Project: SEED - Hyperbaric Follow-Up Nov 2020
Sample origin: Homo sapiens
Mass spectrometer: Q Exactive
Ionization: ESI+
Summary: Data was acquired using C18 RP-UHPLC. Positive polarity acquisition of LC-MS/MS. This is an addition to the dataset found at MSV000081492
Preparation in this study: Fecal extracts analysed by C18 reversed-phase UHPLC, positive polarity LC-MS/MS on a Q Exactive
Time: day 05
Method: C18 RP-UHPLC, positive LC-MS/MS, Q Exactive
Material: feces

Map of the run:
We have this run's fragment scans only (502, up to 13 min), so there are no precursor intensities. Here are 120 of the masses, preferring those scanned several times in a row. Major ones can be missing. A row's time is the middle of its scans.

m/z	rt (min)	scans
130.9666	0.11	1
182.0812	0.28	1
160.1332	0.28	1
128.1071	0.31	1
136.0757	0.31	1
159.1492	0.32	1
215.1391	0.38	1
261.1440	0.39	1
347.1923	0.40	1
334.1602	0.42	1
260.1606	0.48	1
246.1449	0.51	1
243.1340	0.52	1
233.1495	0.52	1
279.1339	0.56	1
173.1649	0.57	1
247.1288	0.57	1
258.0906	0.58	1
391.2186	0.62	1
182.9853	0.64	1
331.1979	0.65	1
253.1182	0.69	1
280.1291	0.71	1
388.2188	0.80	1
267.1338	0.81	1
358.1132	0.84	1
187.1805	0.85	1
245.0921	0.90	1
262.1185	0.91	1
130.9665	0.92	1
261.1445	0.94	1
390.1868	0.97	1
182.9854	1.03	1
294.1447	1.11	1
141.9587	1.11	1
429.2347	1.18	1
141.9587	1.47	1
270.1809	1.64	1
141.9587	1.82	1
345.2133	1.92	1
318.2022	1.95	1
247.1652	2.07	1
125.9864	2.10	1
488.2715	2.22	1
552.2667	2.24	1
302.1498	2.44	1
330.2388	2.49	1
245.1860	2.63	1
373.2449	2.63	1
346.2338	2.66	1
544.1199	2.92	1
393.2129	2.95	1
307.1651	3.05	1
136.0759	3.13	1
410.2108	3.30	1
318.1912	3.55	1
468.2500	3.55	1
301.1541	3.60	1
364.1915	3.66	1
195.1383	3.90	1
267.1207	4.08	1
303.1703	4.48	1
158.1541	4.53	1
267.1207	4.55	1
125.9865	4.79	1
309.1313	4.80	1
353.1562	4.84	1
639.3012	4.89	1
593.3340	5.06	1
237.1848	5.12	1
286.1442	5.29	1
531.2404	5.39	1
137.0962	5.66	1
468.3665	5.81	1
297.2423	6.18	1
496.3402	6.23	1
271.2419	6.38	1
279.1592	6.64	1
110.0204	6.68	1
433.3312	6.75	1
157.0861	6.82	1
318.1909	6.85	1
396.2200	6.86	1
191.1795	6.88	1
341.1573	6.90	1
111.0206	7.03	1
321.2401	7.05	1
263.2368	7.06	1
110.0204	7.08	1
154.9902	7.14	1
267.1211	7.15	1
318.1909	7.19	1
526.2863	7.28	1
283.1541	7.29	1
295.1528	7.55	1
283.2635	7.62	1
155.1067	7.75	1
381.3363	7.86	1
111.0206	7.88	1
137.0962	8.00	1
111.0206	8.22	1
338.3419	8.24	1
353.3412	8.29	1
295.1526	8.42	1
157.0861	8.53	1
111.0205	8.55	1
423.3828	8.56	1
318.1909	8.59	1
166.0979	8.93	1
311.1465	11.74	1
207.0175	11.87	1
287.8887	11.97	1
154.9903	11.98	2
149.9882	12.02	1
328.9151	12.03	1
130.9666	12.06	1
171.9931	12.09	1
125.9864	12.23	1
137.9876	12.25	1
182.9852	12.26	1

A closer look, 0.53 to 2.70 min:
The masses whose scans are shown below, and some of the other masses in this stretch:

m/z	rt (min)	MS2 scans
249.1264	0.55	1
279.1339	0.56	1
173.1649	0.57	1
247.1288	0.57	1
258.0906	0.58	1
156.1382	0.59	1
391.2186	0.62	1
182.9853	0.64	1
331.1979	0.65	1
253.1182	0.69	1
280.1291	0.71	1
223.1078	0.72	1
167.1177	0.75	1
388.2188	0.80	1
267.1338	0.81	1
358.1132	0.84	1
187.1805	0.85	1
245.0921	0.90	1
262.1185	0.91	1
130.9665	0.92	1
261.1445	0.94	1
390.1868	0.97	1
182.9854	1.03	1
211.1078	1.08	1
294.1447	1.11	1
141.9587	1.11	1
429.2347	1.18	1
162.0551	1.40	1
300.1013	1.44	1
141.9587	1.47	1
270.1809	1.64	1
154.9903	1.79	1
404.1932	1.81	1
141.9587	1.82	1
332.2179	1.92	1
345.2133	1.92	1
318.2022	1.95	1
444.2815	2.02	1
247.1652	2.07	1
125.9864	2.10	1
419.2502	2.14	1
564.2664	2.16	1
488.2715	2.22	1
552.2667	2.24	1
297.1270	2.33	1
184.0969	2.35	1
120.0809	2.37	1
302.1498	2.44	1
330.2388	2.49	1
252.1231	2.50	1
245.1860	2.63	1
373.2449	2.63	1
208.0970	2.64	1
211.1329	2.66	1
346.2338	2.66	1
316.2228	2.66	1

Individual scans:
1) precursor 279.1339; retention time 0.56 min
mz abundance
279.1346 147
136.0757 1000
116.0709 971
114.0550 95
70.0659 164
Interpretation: [M+H]+ of C14H18N2O4; probably tyrosyl-proline, NC(Cc1ccc(O)cc1)C(=O)N1CCCC1C(=O)O or a near isomer. Class: Carboxylic acids and derivatives.
Fragment ions:
- m/z 70.0659 C4H8N+
- m/z 114.0550 C5H8NO2+
- m/z 116.0709 C5H10NO2+
- m/z 136.0757 C8H10NO+
- m/z 279.1346 precursor

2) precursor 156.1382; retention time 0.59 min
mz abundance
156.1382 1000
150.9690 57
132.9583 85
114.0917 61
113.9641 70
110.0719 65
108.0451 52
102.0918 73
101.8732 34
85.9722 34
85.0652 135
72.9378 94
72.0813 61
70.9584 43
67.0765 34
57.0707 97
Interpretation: Ion C9H18NO+, likely [M+H]+ of C9H17NO; structure open.

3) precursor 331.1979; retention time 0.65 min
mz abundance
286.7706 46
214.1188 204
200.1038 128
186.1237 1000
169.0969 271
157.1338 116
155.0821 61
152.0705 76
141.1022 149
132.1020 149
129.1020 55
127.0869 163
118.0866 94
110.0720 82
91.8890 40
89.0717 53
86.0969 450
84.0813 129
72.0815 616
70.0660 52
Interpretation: [M+H]+ of C14H26N4O5; a weak lead is Asn-Val-Val, CC(C)C(NC(=O)C(NC(=O)C(N)CC(N)=O)C(C)C)C(=O)O or something close to it.
Possible structures for C14H26N4O5 [M+H]+ (probability):
- Asn-Val-Val, CC(C)C(NC(=O)C(NC(=O)C(N)CC(N)=O)C(C)C)C(=O)O, p=0.35
- Gln-Ala-Leu, CC(C)CC(NC(=O)C(C)NC(=O)C(N)CCC(N)=O)C(=O)O, p=0.04
- other, p=0.61
Fragment ions:
- m/z 70.0660 C4H8N+
- m/z 72.0815 C4H10N+
- m/z 84.0813 C5H10N+
- m/z 86.0969 C5H12N+
- m/z 89.0717 C3H9N2O+
- m/z 110.0720 C5H8N3+
- m/z 118.0866 C5H12NO2+
- m/z 127.0869 C6H11N2O+
- m/z 129.1020 C6H13N2O+
- m/z 132.1020 C6H14NO2+
- m/z 141.1022 C7H13N2O+
- m/z 152.0705 C8H10NO2+
- m/z 155.0821 C7H11N2O2+
- m/z 157.1338 C8H17N2O+
- m/z 169.0969 C8H13N2O2+
- m/z 186.1237 C8H16N3O2+
- m/z 200.1038 C8H14N3O3+
- m/z 214.1188 C9H16N3O3+

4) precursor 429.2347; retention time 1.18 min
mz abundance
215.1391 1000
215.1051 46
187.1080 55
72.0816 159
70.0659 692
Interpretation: Ion C19H33N4O7+, likely [M+H]+ of C19H32N4O7; structure open. Class: Polypeptides.
Possible structures for C19H32N4O7 [M+H]+ (probability):
- CC(C)C(N)C(=O)NC(CC(=O)O)C(=O)N1CCCC1C(=O)NC(C(=O)O)C(C)C (in silico), p=0.22
- other, p=0.78
Fragment ions:
- m/z 70.0659 C4H8N+
- m/z 72.0816 C4H10N+
- m/z 187.1080 C8H15N2O3+
- m/z 215.1391 C10H19N2O3+

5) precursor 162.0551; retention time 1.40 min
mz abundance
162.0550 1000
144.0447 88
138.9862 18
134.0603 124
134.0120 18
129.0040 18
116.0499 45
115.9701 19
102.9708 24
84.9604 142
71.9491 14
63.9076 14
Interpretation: Ion formula probably C9H8NO2+. This spectrum alone may not be enough to confirm it.
Fragment ions:
- m/z 116.0499 C8H6N+ loss of CH2O2
- m/z 134.0603 C8H8NO+ loss of CO
- m/z 144.0447 C9H6NO+ loss of H2O
- m/z 162.0550 precursor

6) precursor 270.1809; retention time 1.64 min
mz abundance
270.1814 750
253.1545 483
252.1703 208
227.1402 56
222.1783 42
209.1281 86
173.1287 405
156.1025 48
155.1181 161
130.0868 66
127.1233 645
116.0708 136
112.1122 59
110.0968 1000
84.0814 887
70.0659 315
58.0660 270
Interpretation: Ion C13H24N3O3+, likely [M+H]+ of C13H23N3O3; structure open. Class: Carboxylic acids and derivatives.
Fragment ions:
- m/z 58.0660 C3H8N+
- m/z 70.0659 C4H8N+
- m/z 84.0814 C5H10N+
- m/z 110.0968 C7H12N+
- m/z 112.1122 C7H14N+
- m/z 116.0708 C5H10NO2+
- m/z 127.1233 C7H15N2+
- m/z 130.0868 C6H12NO2+
- m/z 155.1181 C8H15N2O+
- m/z 156.1025 C8H14NO2+
- m/z 173.1287 C8H17N2O2+ loss of C5H7NO
- m/z 209.1281 C11H17N2O2+ loss of C2H7NO
- m/z 227.1402 C11H19N2O3+ loss of C2H5N
- m/z 252.1703 C13H22N3O2+ loss of H2O
- m/z 253.1545 C13H21N2O3+ loss of NH3
- m/z 270.1814 precursor

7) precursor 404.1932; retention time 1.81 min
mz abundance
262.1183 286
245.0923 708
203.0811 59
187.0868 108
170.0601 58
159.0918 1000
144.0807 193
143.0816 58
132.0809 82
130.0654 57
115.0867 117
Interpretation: Ion C19H26N5O5+, likely [M+H]+ of C19H25N5O5; structure open. Class: Polypeptides.
Possible structures for C19H25N5O5 [M+H]+ (probability):
- CC(N)C(=O)NC(C)C(=O)NC(Cc1c[nH]c2ccccc12)C(=O)NCC(=O)O (in silico), p=0.22
- other, p=0.78
Fragment ions:
- m/z 115.0867 C5H11N2O+
- m/z 130.0654 C9H8N+
- m/z 132.0809 C9H10N+
- m/z 143.0816 C6H11N2O2+
- m/z 144.0807 C10H10N+
- m/z 159.0918 C10H11N2+
- m/z 170.0601 C11H8NO+
- m/z 187.0868 C11H11N2O+
- m/z 203.0811 C11H11N2O2+
- m/z 245.0923 C13H13N2O3+
- m/z 262.1183 C13H16N3O3+

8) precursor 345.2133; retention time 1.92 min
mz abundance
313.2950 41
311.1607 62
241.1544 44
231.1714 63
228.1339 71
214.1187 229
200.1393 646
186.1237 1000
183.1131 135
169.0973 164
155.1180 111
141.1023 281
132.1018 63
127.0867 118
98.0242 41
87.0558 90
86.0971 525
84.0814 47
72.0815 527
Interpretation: Ion C15H29N4O5+, likely [M+H]+ of C15H28N4O5; structure open.
Fragment ions:
- m/z 72.0815 C4H10N+
- m/z 84.0814 C5H10N+
- m/z 86.0971 C5H12N+
- m/z 87.0558 C3H7N2O+
- m/z 98.0242 C4H4NO2+
- m/z 127.0867 C6H11N2O+
- m/z 132.1018 C6H14NO2+
- m/z 141.1023 C7H13N2O+
- m/z 155.1180 C8H15N2O+
- m/z 169.0973 C8H13N2O2+
- m/z 183.1131 C9H15N2O2+
- m/z 186.1237 C8H16N3O2+
- m/z 200.1393 C9H18N3O2+
- m/z 214.1187 C9H16N3O3+
- m/z 228.1339 C10H18N3O3+
- m/z 231.1714 C11H23N2O3+
- m/z 241.1544 C12H21N2O3+

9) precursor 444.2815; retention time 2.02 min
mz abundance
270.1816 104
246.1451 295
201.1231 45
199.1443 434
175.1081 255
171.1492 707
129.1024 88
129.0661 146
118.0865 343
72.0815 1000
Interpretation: Ion C20H38N5O6+, likely [M+H]+ of C20H37N5O6; structure open. Class: Polypeptides.
Possible structures for C20H37N5O6 [M+H]+ (probability):
- CC(NC(=O)C(NC(=O)C(N)C(C)C)C(C)C)C(=O)NCC(=O)NC(C(=O)O)C(C)C (in silico), p=0.21
- other, p=0.79
Fragment ions:
- m/z 72.0815 C4H10N+
- m/z 118.0865 C5H12NO2+
- m/z 129.0661 C5H9N2O2+
- m/z 129.1024 C6H13N2O+
- m/z 171.1492 C9H19N2O+
- m/z 175.1081 C7H15N2O3+
- m/z 199.1443 C10H19N2O2+
- m/z 201.1231 C9H17N2O3+
- m/z 246.1451 C10H20N3O4+
- m/z 270.1816 C13H24N3O3+

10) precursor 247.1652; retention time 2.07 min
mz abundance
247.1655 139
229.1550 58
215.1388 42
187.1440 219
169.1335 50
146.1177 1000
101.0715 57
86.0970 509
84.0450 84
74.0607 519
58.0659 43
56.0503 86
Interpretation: Ion C11H23N2O4+, likely [M+H]+ of C11H22N2O4; structure open. Class: Carboxylic acids and derivatives.
Possible structures for C11H22N2O4 [M+H]+ (probability):
- COC(=O)C(CC(C)C)NC(=O)C(N)C(C)O (in silico), p=0.10
- CCC(C)C(NC(=O)C(N)C(C)O)C(=O)OC (in silico), p=0.03
- other, p=0.87
Fragment ions:
- m/z 56.0503 C3H6N+
- m/z 58.0659 C3H8N+
- m/z 74.0607 C3H8NO+
- m/z 84.0450 C4H6NO+
- m/z 86.0970 C5H12N+
- m/z 101.0715 C4H9N2O+
- m/z 146.1177 C7H16NO2+
- m/z 169.1335 C9H17N2O+ loss of C2H6O3
- m/z 187.1440 C9H19N2O2+ loss of C2H4O2
- m/z 215.1388 C10H19N2O3+ loss of CH4O
- m/z 229.1550 C11H21N2O3+ loss of H2O
- m/z 247.1655 precursor

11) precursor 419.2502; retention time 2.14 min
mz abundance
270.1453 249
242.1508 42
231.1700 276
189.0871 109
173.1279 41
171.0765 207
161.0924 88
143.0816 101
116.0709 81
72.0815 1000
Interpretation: Ion C18H35N4O7+, likely [M+H]+ of C18H34N4O7; structure open. Class: Carboxylic acids and derivatives.
Possible structures for C18H34N4O7 [M+H]+ (probability):
- CC(C)CC(NC(=O)C(NC(=O)C(NC(=O)C(N)CO)C(C)O)C(C)C)C(=O)O, p=0.22
- CCC(C)C(NC(=O)C(NC(=O)C(NC(=O)C(N)CO)C(C)O)C(C)C)C(=O)O (in silico), p=0.03
- other, p=0.75
Fragment ions:
- m/z 72.0815 C4H10N+
- m/z 116.0709 C5H10NO2+
- m/z 143.0816 C6H11N2O2+
- m/z 161.0924 C6H13N2O3+
- m/z 171.0765 C7H11N2O3+
- m/z 173.1279 C8H17N2O2+
- m/z 189.0871 C7H13N2O4+
- m/z 231.1700 C11H23N2O3+
- m/z 242.1508 C11H20N3O3+
- m/z 270.1453 C12H20N3O4+

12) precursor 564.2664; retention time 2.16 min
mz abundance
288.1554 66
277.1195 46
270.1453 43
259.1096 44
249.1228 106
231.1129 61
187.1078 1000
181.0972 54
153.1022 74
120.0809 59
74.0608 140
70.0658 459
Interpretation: Ion C26H38N5O9+, likely [M+H]+ of C26H37N5O9; structure open. Class: Polypeptides.
Possible structures for C26H37N5O9 [M+H]+ (probability):
- CC(NC(=O)C1CCCN1C(=O)C(NC(=O)C(Cc1ccccc1)NC(=O)C(N)CCC(=O)O)C(C)O)C(=O)O (in silico), p=0.20
- other, p=0.80
Fragment ions:
- m/z 70.0658 C4H8N+
- m/z 74.0608 C3H8NO+
- m/z 120.0809 C8H10N+
- m/z 153.1022 C8H13N2O+
- m/z 181.0972 C9H13N2O2+
- m/z 187.1078 C8H15N2O3+
- m/z 231.1129 C13H15N2O2+
- m/z 270.1453 C12H20N3O4+
- m/z 277.1195 C14H17N2O4+
- m/z 288.1554 C12H22N3O5+

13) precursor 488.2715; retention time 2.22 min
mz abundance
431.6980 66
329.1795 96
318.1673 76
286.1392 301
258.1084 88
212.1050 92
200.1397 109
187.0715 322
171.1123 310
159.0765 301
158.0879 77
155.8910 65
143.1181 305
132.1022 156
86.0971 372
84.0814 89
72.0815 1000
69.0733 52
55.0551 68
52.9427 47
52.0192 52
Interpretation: Ion C21H38N5O8+, likely [M+H]+ of C21H37N5O8; structure open. Class: Carboxylic acids and derivatives.
Possible structures for C21H37N5O8 [M+H]+ (probability):
- CC(C)CC(NC(=O)C(C)NC(=O)C(CC(=O)O)NC(=O)C(C)NC(=O)C(N)C(C)C)C(=O)O (in silico), p=0.10
- other, p=0.90
Fragment ions:
- m/z 52.0192 C3H2N+
- m/z 55.0551 C4H7+
- m/z 72.0815 C4H10N+
- m/z 84.0814 C5H10N+
- m/z 86.0971 C5H12N+
- m/z 132.1022 C6H14NO2+
- m/z 143.1181 C7H15N2O+
- m/z 159.0765 C6H11N2O3+
- m/z 171.1123 C8H15N2O2+
- m/z 187.0715 C7H11N2O4+
- m/z 200.1397 C9H18N3O2+
- m/z 258.1084 C10H16N3O5+
- m/z 318.1673 C13H24N3O6+

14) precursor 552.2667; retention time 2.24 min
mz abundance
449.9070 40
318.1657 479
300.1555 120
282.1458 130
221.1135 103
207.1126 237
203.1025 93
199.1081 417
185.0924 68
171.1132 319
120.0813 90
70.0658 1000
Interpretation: Ion C25H38N5O9+, likely [M+H]+ of C25H37N5O9; structure open. Class: Polypeptides.
Possible structures for C25H37N5O9 [M+H]+ (probability):
- CC(O)C(NC(=O)C(NC(=O)C1CCCN1C(=O)C(Cc1ccccc1)NC(=O)C(N)CO)C(C)O)C(=O)O (in silico), p=0.20
- other, p=0.80
Fragment ions:
- m/z 70.0658 C4H8N+
- m/z 120.0813 C8H10N+
- m/z 171.1132 C8H15N2O2+
- m/z 185.0924 C8H13N2O3+
- m/z 199.1081 C9H15N2O3+
- m/z 203.1025 C8H15N2O4+
- m/z 207.1126 C11H15N2O2+
- m/z 221.1135 C8H17N2O5+
- m/z 282.1458 C13H20N3O4+
- m/z 300.1555 C13H22N3O5+
- m/z 318.1657 C13H24N3O6+

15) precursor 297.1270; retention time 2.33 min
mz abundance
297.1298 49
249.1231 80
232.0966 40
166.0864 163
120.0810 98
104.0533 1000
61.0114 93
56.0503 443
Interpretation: C14H20N2O3S, seen as [M+H]+. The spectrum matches H-Met-Phe-OH, CSCCC(N)C(=O)NC(Cc1ccccc1)C(=O)O (MSI level 2). A positional isomer or stereoisomer could give the same spectrum. Belongs to Organic acids and derivatives > Carboxylic acids and derivatives.
Fragment ions:
- m/z 56.0503 C3H6N+
- m/z 61.0114 C2H5S+
- m/z 104.0533 C4H10NS+ (piece *C(N)CCSC)
- m/z 120.0810 C8H10N+ phenylalanine immonium
- m/z 166.0864 C9H12NO2+ (piece *NC(Cc1ccccc1)C(=O)O)
- m/z 232.0966 C13H14NO3+
- m/z 249.1231 C13H17N2O3+ loss of CH4S
- m/z 297.1298 precursor

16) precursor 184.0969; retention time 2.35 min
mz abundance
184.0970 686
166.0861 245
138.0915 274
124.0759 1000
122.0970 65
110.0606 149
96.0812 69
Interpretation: Ion C9H14NO3+, likely [M+H]+ of C9H13NO3; structure open.
Possible structures for C9H13NO3 [M+H]+ (probability):
- CC1(C)OC(=O)C2C(=O)NCCC21, p=0.07
- O=C(O)CC12CCCN1C(=O)CC2 (in silico), p=0.04
- other, p=0.89
Fragment ions:
- m/z 96.0812 C6H10N+ loss of C3H4O3
- m/z 110.0606 C6H8NO+ loss of C3H6O2
- m/z 122.0970 C8H12N+ loss of CH2O3
- m/z 124.0759 C7H10NO+ loss of C2H4O2
- m/z 138.0915 C8H12NO+ loss of CH2O2
- m/z 166.0861 C9H12NO2+ loss of H2O
- m/z 184.0970 precursor

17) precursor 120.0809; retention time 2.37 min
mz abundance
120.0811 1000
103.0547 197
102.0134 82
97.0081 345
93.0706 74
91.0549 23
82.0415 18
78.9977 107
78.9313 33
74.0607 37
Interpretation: Composition C8H10N+; not identified further. Possibly formed in the source.

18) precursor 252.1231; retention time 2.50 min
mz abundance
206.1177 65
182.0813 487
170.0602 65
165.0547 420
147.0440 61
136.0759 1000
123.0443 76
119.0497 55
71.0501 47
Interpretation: Tyr-C4:0, C13H17NO4, [M+H]+, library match (level 2). SMILES CCCC(=O)NC(Cc1ccc(O)cc1)C(=O)O.
Fragment ions:
- m/z 71.0501 C4H7O+ (piece *C(=O)CCC)
- m/z 119.0497 C8H7O+
- m/z 123.0443 C7H7O2+
- m/z 136.0759 C8H10NO+ tyrosine immonium
- m/z 147.0440 C9H7O2+
- m/z 165.0547 C9H9O3+ (piece *C(Cc1ccc(O)cc1)C(=O)O)
- m/z 182.0813 C9H12NO3+ (piece *NC(Cc1ccc(O)cc1)C(=O)O)
- m/z 206.1177 C12H16NO2+ loss of CH2O2

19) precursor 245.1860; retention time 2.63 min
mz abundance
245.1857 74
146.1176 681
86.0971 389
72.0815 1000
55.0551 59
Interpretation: Ion C12H25N2O3+, likely [M+H]+ of C12H24N2O3; structure open. Class: Carboxylic acids and derivatives.
Fragment ions:
- m/z 55.0551 C4H7+
- m/z 72.0815 C4H10N+
- m/z 86.0971 C5H12N+
- m/z 146.1176 C7H16NO2+ loss of C5H9NO
- m/z 245.1857 precursor

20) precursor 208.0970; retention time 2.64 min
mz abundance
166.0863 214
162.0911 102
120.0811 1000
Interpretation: C11H13NO3, seen as [M+H]+. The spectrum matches N-acetylphenylalanine, OC(=O)C(Cc1ccccc1)NC(C)=O (MSI level 2). Regioisomers cannot be ruled out by MS2. (Carboxylic acids and derivatives).
Fragment ions:
- m/z 120.0811 C8H10N+ phenylalanine immonium
- m/z 162.0911 C10H12NO+ loss of CH2O2
- m/z 166.0863 C9H12NO2+ loss of C2H2O

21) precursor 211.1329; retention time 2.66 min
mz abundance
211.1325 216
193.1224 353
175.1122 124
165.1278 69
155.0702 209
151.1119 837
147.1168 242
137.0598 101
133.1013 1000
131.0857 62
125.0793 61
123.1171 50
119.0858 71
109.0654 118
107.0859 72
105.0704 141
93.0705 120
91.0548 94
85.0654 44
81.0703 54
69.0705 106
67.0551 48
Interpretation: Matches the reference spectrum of Jasmonic acid. Formula C12H18O3, ion [M+H]+, structure CCC=CCC1C(=O)CCC1CC(=O)O. Belongs to Lipids and lipid-like molecules > Fatty Acyls.
Fragment ions:
- m/z 67.0551 C5H7+
- m/z 69.0705 C5H9+ (piece *CC=CCC)
- m/z 81.0703 C6H9+
- m/z 85.0654 C5H9O+
- m/z 91.0548 C7H7+
- m/z 93.0705 C7H9+
- m/z 105.0704 C8H9+
- m/z 107.0859 C8H11+
- m/z 109.0654 C7H9O+
- m/z 119.0858 C9H11+ loss of C3H8O3
- m/z 123.1171 C9H15+ loss of C3H4O3
- m/z 131.0857 C10H11+
- m/z 133.1013 C10H13+ loss of C2H6O3
- m/z 137.0598 C8H9O2+ loss of C4H10O
- m/z 147.1168 C11H15+ loss of CH2O2 + H2O
- m/z 151.1119 C10H15O+ (piece *C1CCC(=O)C1CC=CCC)
- m/z 155.0702 C8H11O3+ (piece *CC1C(=O)CCC1CC(=O)O)
- m/z 165.1278 C11H17O+ loss of CH2O2
- m/z 175.1122 C12H15O+ loss of 2 H2O
- m/z 193.1224 C12H17O2+ loss of H2O
- m/z 211.1325 precursor

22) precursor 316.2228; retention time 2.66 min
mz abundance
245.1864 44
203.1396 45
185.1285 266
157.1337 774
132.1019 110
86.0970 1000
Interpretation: Ion C15H30N3O4+, likely [M+H]+ of C15H29N3O4; structure open.
Possible structures for C15H29N3O4 [M+H]+ (probability):
- Ala-Ile-Ile, CCC(C)C(NC(=O)C(NC(=O)C(C)N)C(C)CC)C(=O)O, p=0.08
- Ala-Ile-Leu, CCC(C)C(NC(=O)C(C)N)C(=O)NC(CC(C)C)C(=O)O, p=0.06
- Ala-Leu-Ile, CCC(C)C(NC(=O)C(CC(C)C)NC(=O)C(C)N)C(=O)O, p=0.05
- Ala-Leu-Leu, CC(C)CC(NC(=O)C(CC(C)C)NC(=O)C(C)N)C(=O)O, p=0.03
- other, p=0.78
Fragment ions:
- m/z 86.0970 C5H12N+
- m/z 132.1019 C6H14NO2+
- m/z 157.1337 C8H17N2O+
- m/z 185.1285 C9H17N2O2+
- m/z 203.1396 C9H19N2O3+
- m/z 245.1864 C12H25N2O3+ loss of C3H5NO

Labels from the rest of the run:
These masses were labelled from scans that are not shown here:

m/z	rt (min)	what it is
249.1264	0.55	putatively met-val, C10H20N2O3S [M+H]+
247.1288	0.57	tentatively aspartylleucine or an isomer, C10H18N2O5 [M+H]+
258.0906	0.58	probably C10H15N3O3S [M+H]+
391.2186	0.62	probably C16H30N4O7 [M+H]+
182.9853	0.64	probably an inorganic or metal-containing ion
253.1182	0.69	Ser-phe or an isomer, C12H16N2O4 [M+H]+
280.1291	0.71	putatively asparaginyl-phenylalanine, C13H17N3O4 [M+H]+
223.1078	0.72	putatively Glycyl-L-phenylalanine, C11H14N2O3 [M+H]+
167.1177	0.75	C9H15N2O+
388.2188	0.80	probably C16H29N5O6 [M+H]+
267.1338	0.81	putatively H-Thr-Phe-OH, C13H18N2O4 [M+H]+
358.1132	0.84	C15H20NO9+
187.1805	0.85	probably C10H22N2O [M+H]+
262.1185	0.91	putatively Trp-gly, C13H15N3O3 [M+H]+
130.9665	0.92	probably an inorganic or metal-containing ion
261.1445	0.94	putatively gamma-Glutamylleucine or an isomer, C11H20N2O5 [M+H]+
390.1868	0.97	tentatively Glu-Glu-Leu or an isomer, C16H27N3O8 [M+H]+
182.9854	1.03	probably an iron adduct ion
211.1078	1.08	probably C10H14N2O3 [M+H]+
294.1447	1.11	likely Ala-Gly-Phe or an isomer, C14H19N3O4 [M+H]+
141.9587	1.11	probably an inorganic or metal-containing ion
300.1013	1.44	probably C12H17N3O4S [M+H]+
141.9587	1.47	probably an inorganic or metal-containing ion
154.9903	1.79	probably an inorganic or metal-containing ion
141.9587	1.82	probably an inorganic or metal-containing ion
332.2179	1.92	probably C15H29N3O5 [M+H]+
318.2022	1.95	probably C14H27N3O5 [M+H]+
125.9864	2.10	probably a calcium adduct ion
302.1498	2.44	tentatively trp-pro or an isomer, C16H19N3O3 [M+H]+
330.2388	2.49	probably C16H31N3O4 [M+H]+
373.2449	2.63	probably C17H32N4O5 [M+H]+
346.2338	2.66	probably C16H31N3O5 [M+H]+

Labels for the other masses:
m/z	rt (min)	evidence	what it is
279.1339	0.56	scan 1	likely tyrosyl-proline or an isomer, C14H18N2O4 [M+H]+
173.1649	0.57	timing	probably [M+NH4]+ of the molecule that gives 156.1382 (C9H17NO)
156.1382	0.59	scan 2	probably C9H17NO [M+H]+
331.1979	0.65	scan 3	tentatively Asn-Val-Val or an isomer, C14H26N4O5 [M+H]+
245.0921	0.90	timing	probably [M+H-NH3]+ of the molecule that gives 262.1185 (putatively Trp-gly)
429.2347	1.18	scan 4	probably C19H32N4O7 [M+H]+
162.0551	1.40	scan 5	tentatively C9H8NO2+
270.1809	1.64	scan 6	probably C13H23N3O3 [M+H]+
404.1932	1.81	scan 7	probably C19H25N5O5 [M+H]+
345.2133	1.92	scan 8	probably C15H28N4O5 [M+H]+
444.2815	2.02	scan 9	probably C20H37N5O6 [M+H]+
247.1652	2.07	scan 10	probably C11H22N2O4 [M+H]+
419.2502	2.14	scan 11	probably C18H34N4O7 [M+H]+
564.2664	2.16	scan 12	probably C26H37N5O9 [M+H]+
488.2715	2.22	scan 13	probably C21H37N5O8 [M+H]+
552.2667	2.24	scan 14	probably C25H37N5O9 [M+H]+
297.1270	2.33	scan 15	putatively H-Met-Phe-OH, C14H20N2O3S [M+H]+
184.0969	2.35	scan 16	probably C9H13NO3 [M+H]+
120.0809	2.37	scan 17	probably C8H10N+
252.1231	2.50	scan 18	putatively Tyr-C4:0, C13H17NO4 [M+H]+
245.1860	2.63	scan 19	probably C12H24N2O3 [M+H]+
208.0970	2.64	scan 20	putatively N-acetylphenylalanine, C11H13NO3 [M+H]+
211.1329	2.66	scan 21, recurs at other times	putatively Jasmonic acid, C12H18O3 [M+H]+ (perhaps background, or a peak's tail)
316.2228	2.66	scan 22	probably C15H29N3O4 [M+H]+

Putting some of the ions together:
- At 0.59 min, 2 masses probably come from one molecule, C9H17NO: 156.1382 [M+H]+ and 173.1649 [M+NH4]+.
- At 0.91 min, 2 masses probably come from one molecule, putatively Trp-gly (C13H15N3O3): 262.1185 [M+H]+ and 245.0921 [M+H-NH3]+.